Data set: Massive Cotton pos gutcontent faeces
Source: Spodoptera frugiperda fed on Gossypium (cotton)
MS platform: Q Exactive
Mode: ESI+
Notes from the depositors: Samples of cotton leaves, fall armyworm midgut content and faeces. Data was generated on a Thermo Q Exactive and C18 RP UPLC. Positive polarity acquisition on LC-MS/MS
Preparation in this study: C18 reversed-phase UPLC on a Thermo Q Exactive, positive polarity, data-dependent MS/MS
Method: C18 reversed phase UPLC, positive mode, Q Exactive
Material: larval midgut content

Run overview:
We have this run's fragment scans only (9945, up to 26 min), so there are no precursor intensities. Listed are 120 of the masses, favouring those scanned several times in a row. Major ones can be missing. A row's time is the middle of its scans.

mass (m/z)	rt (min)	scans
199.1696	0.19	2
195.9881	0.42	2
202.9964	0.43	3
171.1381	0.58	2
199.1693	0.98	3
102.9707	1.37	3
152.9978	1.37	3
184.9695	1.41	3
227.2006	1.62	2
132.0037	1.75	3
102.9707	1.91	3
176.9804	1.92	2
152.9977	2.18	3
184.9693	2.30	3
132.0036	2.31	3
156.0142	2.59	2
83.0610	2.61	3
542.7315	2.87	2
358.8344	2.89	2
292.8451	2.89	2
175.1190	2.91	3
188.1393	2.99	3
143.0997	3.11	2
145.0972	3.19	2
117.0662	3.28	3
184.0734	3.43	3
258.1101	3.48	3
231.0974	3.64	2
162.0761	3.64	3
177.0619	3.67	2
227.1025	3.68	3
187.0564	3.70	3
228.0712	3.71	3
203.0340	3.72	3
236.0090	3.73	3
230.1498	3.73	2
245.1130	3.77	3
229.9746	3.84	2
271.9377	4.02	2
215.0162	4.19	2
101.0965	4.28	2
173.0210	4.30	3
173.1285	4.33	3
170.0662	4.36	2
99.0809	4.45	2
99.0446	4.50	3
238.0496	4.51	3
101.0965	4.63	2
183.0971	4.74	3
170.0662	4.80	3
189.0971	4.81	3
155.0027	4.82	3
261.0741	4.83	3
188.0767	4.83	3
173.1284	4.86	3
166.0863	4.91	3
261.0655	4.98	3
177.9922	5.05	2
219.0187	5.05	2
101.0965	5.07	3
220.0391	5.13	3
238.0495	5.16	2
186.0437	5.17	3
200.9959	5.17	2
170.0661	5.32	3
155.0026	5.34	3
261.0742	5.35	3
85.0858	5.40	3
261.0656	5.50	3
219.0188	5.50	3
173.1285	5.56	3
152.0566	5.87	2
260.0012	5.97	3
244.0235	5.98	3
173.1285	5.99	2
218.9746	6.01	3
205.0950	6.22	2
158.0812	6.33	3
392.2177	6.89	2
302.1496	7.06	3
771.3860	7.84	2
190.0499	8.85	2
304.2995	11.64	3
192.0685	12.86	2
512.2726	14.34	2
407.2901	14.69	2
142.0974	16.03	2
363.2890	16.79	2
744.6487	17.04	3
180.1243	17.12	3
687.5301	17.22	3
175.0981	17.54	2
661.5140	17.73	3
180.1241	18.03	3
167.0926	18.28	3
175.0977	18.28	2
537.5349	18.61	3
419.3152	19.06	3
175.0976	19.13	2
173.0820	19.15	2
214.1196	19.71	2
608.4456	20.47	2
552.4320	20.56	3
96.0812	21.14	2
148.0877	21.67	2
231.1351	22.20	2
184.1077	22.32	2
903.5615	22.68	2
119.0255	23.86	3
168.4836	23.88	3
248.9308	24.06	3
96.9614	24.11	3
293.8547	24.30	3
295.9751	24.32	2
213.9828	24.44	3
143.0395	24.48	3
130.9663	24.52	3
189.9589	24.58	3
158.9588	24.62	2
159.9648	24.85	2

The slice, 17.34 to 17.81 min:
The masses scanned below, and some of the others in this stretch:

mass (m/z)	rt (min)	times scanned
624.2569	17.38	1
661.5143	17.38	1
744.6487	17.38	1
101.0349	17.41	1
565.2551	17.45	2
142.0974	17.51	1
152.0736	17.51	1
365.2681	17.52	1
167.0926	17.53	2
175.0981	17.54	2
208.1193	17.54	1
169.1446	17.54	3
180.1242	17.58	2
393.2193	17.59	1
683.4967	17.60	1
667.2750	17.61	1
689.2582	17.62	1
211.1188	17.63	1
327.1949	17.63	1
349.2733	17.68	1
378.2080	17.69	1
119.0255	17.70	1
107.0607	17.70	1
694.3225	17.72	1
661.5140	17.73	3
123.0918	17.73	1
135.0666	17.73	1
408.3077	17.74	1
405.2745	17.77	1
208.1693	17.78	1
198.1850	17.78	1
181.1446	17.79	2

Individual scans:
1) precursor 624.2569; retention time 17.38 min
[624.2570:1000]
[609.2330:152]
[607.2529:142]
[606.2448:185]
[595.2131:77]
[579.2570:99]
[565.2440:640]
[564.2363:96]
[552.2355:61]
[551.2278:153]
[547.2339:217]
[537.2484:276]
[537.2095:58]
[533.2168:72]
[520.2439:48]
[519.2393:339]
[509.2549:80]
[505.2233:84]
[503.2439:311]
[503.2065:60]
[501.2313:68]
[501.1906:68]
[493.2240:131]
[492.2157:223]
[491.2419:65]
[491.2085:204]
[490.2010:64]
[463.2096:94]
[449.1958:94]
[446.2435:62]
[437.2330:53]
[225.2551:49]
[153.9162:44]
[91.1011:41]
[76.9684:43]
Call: Losses from the precursor: C2H4O2 to 564.2363, C5H8O4 to 492.2157. Formula: undetermined. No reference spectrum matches.

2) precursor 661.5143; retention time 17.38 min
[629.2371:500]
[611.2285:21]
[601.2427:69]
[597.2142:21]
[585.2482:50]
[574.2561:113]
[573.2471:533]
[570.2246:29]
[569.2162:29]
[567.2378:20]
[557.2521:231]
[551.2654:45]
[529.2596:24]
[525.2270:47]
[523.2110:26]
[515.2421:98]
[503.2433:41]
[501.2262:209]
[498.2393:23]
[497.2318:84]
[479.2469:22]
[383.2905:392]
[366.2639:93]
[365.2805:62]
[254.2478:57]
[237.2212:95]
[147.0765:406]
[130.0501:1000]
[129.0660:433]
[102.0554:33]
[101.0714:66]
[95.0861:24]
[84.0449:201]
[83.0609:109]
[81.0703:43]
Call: Ion C39H69N2O6+, likely [M+H]+ of C39H68N2O6; structure open. A better scan would help confirm this.
Fragment ions:
  m/z 81.0703 C6H9+
  m/z 83.0609 C4H7N2+
  m/z 84.0449 C4H6NO+
  m/z 101.0714 C4H9N2O+
  m/z 129.0660 C5H9N2O2+
  m/z 130.0501 C5H8NO3+
  m/z 147.0765 C5H11N2O3+
  m/z 237.2212 C16H29O+
  m/z 254.2478 C16H32NO+
  m/z 365.2805 C21H37N2O3+
  m/z 366.2639 C21H36NO4+
  m/z 383.2905 C21H39N2O4+
Candidates for C39H68N2O6 [M+H]+, with the chance of each:
  CCCCCC=CCC=CCCCCCCCC(=O)OC(C=CCCCCCC)CCCCCCC(=O)NC(CCC(N)=O)C(=O)O (in silico), p=7%
  CCCCCC=CCC=CC(CCCCCCC(=O)NC(CCC(N)=O)C(=O)O)OC(=O)CCCCCCCC=CCCCCCC (in silico), p=5%
  not listed, p=88%

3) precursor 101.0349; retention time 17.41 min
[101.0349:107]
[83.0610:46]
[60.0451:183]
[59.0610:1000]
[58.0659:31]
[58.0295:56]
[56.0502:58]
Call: Fragments with one fitting formula: 58.0295 C2H4NO+. Formula: undetermined. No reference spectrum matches.

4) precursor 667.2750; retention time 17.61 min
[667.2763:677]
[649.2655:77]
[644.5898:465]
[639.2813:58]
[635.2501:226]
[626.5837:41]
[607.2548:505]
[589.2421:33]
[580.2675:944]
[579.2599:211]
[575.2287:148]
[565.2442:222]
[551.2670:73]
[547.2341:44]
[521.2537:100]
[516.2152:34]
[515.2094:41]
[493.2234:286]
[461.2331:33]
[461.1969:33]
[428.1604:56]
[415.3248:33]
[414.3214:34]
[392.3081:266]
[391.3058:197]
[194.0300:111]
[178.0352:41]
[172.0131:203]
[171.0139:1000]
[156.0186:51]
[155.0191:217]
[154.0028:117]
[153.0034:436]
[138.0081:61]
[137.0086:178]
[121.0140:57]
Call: Losses from the precursor: CH4O to 635.2501, C2H4O2 to 607.2548. Formula: undetermined. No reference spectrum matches.

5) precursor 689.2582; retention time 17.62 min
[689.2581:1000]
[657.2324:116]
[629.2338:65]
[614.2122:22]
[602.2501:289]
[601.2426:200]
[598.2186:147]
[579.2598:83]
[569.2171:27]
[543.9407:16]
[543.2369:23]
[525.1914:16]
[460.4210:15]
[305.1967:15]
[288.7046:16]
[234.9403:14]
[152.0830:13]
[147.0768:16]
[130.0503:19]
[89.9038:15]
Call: Losses from the precursor: CH4O to 657.2324. Fragments with one fitting formula: 147.0768 C5H11N2O3+, 130.0503 C5H8NO3+. Formula: undetermined. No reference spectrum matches.

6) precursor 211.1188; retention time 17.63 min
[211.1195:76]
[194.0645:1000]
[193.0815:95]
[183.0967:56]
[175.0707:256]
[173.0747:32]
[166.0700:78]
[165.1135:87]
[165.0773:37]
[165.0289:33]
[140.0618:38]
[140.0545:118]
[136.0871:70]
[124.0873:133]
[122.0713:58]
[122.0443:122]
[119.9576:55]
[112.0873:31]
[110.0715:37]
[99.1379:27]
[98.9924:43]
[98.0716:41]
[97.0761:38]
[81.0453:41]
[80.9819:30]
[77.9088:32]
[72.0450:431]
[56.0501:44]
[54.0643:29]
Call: The ion is C9H15N4O2+. A better scan would help confirm this. Much of the strong signal is not assigned to this ion.

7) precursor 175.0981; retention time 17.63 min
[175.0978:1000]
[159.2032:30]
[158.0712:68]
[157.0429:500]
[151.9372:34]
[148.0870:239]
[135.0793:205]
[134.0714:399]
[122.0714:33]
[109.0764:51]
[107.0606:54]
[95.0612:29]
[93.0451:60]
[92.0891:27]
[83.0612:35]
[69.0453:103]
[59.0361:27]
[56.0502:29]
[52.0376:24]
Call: The ion is C9H11N4+.
Fragment ions:
  m/z 56.0502 C3H6N+
  m/z 69.0453 C3H5N2+
  m/z 83.0612 C4H7N2+ loss of C5H4N2
  m/z 93.0451 C5H5N2+ loss of C4H6N2
  m/z 95.0612 C5H7N2+ loss of C4H4N2
  m/z 107.0606 C6H7N2+ loss of C3H4N2
  m/z 109.0764 C6H9N2+ loss of C3H2N2
  m/z 122.0714 C6H8N3+ loss of C3H3N
  m/z 134.0714 C7H8N3+ loss of C2H3N
  m/z 135.0793 C7H9N3+•
  m/z 148.0870 C8H10N3+ loss of HCN
  m/z 158.0712 C9H8N3+ loss of NH3
  m/z 175.0978 C9H11N4+ precursor

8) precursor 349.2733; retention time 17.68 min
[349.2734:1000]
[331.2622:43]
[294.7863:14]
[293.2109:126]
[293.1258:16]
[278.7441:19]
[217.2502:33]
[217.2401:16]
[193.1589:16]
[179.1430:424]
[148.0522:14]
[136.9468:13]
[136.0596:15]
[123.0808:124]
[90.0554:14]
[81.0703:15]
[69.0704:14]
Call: Tentatively 12,15-Epoxy-13,14-dimethyleicosa-10,12,14-trienoic acid, CCCCCc1oc(C=CCCCCCCCCC(=O)O)c(C)c1C or a related isomer (C22H36O3, [M+H]+).
Fragment ions:
  m/z 123.0808 C8H11O+
  m/z 179.1430 C12H19O+
  m/z 293.2109 C18H29O3+ loss of C4H8
  m/z 349.2734 C22H37O3+ precursor
Candidates for C22H36O3 [M+H]+, with the chance of each:
  12,15-Epoxy-13,14-dimethyleicosa-10,12,14-trienoic acid, CCCCCc1oc(C=CCCCCCCCCC(=O)O)c(C)c1C, p=21%
  not listed, p=79%

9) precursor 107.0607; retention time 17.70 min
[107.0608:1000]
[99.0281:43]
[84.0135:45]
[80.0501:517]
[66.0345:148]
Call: Ion C6H7N2+, likely [M+H]+ of C6H6N2; structure open. A better scan would help confirm this.
Fragment ions:
  m/z 66.0345 C4H4N+ loss of C2H3N
  m/z 80.0501 C5H6N+ loss of HCN
  m/z 107.0608 C6H7N2+ precursor
Candidates for C6H6N2 [M+H]+, with the chance of each:
  hex-3-enedinitrile, N#CCC=CCC#N, p=7%
  2-Methyleneglutaronitrile, C=C(C#N)CCC#N, p=3%
  not listed, p=90%

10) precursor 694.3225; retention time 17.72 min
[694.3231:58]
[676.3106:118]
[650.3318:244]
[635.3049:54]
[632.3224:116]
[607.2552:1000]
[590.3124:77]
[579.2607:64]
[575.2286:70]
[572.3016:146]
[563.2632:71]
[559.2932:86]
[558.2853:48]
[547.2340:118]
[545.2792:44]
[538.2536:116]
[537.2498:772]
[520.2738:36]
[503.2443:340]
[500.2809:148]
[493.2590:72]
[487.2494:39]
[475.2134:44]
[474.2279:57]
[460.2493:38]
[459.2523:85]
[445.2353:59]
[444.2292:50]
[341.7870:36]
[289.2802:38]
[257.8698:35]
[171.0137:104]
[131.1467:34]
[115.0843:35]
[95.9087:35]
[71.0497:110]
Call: Tentative formulas, best first: C38H48NO11+, score 0.74; C36H49NNaO11+, score 0.11. If right, neutral C38H47NO11, [M+H]+. Assuming C38H48NO11+: fragments: 676.3106 C38H46NO10+, 650.3318 C37H48NO9+, 632.3224 C37H46NO8+, 607.2552 C34H39O10+, 590.3124 C35H44NO7+, 579.2607 C33H39O9+, 575.2286 C33H35O9+, 572.3016 C35H42NO6+, 563.2632 C33H39O8+, 559.2932 C31H43O9+, 558.2853 C34H40NO6+, 547.2340 C32H35O8+, 537.2498 C31H37O8+, 503.2443 C31H35O6+, 500.2809 C32H38NO4+, 493.2590 C30H37O6+, 475.2134 C29H31O6+, 474.2279 C29H32NO5+, 459.2523 C30H35O4+, 71.0497 C4H7O+. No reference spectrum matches.

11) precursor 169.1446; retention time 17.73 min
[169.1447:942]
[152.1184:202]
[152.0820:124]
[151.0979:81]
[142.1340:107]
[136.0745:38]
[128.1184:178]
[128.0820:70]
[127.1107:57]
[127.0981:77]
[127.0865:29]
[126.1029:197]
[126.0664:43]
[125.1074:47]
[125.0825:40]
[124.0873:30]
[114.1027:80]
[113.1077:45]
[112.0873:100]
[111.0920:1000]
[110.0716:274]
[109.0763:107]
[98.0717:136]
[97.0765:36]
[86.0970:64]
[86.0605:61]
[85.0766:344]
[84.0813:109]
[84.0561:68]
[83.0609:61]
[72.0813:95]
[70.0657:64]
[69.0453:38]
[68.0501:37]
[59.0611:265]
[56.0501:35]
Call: The ion is C8H17N4+.
Fragment ions:
  m/z 59.0611 C2H7N2+
  m/z 70.0657 C4H8N+ loss of C4H9N3
  m/z 72.0813 C4H10N+ loss of C4H7N3
  m/z 83.0609 C4H7N2+ loss of C4H10N2
  m/z 84.0561 C3H6N3+ loss of C5H11N
  m/z 84.0813 C5H10N+ loss of C3H7N3
  m/z 85.0766 C4H9N2+ loss of C4H8N2
  m/z 86.0970 C5H12N+ loss of C3H5N3
  m/z 98.0717 C4H8N3+ loss of C4H9N
  m/z 109.0763 C6H9N2+ loss of C2H8N2
  m/z 110.0716 C5H8N3+ loss of C3H9N
  m/z 111.0920 C6H11N2+ loss of C2H6N2
  m/z 112.0873 C5H10N3+ loss of C3H7N
  m/z 113.1077 C6H13N2+ loss of C2H4N2
  m/z 114.1027 C5H12N3+ loss of C3H5N
  m/z 125.1074 C7H13N2+ loss of CH4N2
  m/z 126.1029 C6H12N3+ loss of C2H5N
  m/z 127.0981 C5H11N4+ loss of C3H6
  m/z 128.1184 C6H14N3+ loss of C2H3N
  m/z 142.1340 C7H16N3+ loss of HCN
  m/z 152.1184 C8H14N3+ loss of NH3
  m/z 169.1447 C8H17N4+ precursor

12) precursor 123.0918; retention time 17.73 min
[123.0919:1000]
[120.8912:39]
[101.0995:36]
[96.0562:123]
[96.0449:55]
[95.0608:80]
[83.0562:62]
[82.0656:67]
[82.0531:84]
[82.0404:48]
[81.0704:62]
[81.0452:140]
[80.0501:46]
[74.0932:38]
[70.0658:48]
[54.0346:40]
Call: The ion is C7H11N2+.
Fragment ions:
  m/z 54.0346 C3H4N+ loss of C4H7N
  m/z 70.0658 C4H8N+ loss of C3H3N
  m/z 80.0501 C5H6N+ loss of C2H5N
  m/z 81.0452 C4H5N2+ loss of C3H6
  m/z 81.0704 C6H9+ loss of CH2N2
  m/z 82.0656 C5H8N+ loss of C2H3N
  m/z 95.0608 C5H7N2+ loss of C2H4
  m/z 123.0919 C7H11N2+ precursor

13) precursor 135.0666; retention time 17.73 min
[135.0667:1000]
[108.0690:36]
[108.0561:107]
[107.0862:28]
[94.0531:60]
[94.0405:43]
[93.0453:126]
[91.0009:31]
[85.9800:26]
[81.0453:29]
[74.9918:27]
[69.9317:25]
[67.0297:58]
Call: The ion is C6H7N4+.
Fragment ions:
  m/z 67.0297 C3H3N2+ loss of C3H4N2
  m/z 81.0453 C4H5N2+ loss of C2H2N2
  m/z 93.0453 C5H5N2+ loss of CH2N2
  m/z 94.0405 C4H4N3+ loss of C2H3N
  m/z 94.0531 C5H6N2+•
  m/z 108.0561 C5H6N3+ loss of HCN
  m/z 135.0667 C6H7N4+ precursor

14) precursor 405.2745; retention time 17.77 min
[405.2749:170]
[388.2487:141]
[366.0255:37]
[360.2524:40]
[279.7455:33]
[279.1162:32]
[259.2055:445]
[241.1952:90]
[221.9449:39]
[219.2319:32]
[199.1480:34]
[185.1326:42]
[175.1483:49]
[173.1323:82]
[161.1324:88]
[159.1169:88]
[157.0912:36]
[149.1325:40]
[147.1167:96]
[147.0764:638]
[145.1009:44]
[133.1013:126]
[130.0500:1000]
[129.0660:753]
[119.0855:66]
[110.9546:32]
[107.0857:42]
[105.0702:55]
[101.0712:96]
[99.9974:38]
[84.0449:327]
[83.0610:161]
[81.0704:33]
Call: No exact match. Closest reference: a known compound, CCCCCCCCCCCC(=O)NC(CCC(N)=O)C(=O)O ([M+H]+ 329.2435), shifted by +76.0313 (+C6H4). That gives C23H36N2O4 ([M+H]+). The formula is firmer than the structure.
Fragment ions:
  m/z 81.0704 C6H9+
  m/z 83.0610 C4H7N2+
  m/z 84.0449 C4H6NO+
  m/z 101.0712 C4H9N2O+
  m/z 107.0857 C8H11+
  m/z 129.0660 C5H9N2O2+
  m/z 130.0500 C5H8NO3+
  m/z 133.1013 C10H13+
  m/z 145.1009 C11H13+
  m/z 147.0764 C5H11N2O3+
  m/z 147.1167 C11H15+
  m/z 159.1169 C12H15+
  m/z 161.1324 C12H17+
  m/z 173.1323 C13H17+
  m/z 185.1326 C14H17+
  m/z 199.1480 C15H19+
  m/z 259.2055 C18H27O+
  m/z 388.2487 C23H34NO4+ loss of NH3
  m/z 405.2749 C23H37N2O4+ precursor

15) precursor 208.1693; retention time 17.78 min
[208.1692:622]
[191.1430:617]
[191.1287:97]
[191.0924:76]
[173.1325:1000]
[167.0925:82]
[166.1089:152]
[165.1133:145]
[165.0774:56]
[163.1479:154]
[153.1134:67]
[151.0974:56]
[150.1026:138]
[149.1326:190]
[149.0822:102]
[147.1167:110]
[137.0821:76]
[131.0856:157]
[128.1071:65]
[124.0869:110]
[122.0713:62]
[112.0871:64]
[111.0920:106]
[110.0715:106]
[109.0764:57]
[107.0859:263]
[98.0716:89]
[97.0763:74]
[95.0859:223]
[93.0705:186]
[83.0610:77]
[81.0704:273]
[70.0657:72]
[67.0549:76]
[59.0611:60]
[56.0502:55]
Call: The ion is C13H22NO+. Another ion of the same compound would help confirm this.
Fragment ions:
  m/z 56.0502 C3H6N+
  m/z 67.0549 C5H7+
  m/z 70.0657 C4H8N+
  m/z 81.0704 C6H9+
  m/z 93.0705 C7H9+
  m/z 95.0859 C7H11+
  m/z 107.0859 C8H11+
  m/z 128.1071 C7H14NO+ loss of C6H8
  m/z 131.0856 C10H11+
  m/z 147.1167 C11H15+ loss of C2H7NO
  m/z 149.1326 C11H17+ loss of C2H5NO
  m/z 163.1479 C12H19+ loss of CH3NO
  m/z 173.1325 C13H17+ loss of H2O + NH3
  m/z 191.1430 C13H19O+ loss of NH3
  m/z 208.1692 C13H22NO+ precursor

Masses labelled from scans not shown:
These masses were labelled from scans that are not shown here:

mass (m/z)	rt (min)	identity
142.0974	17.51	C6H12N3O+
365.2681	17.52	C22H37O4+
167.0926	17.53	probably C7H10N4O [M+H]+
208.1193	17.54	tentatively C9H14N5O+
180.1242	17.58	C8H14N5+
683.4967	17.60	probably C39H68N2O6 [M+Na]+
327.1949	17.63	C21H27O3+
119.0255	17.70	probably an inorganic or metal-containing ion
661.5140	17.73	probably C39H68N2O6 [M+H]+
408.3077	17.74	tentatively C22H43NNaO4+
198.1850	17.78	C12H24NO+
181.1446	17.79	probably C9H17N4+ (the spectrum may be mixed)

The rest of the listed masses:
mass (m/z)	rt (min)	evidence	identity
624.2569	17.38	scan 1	unassigned
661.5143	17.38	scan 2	probably C39H68N2O6 [M+H]+
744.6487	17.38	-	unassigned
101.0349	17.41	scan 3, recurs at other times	unassigned (perhaps background, or a peak's tail)
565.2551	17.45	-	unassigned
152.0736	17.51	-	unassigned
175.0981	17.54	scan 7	C9H11N4+
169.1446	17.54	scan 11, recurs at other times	C8H17N4+ (perhaps background, or a peak's tail)
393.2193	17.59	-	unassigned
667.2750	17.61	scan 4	unassigned
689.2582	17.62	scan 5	unassigned
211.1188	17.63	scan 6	probably C9H15N4O2+ (the spectrum may be mixed)
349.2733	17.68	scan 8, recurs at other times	tentatively 12,15-Epoxy-13,14-dimethyleicosa-10,12,14-trienoic acid or an isomer, C22H36O3 [M+H]+ (perhaps background, or a peak's tail)
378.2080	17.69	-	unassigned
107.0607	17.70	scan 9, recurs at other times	probably C6H6N2 [M+H]+ (perhaps background, or a peak's tail)
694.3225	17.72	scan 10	unassigned
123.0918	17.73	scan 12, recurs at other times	C7H11N2+ (perhaps background, or a peak's tail)
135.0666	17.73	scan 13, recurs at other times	C6H7N4+ (perhaps background, or a peak's tail)
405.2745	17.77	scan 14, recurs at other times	probably C23H36N2O4 [M+H]+ (perhaps background, or a peak's tail)
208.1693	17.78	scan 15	probably C13H22NO+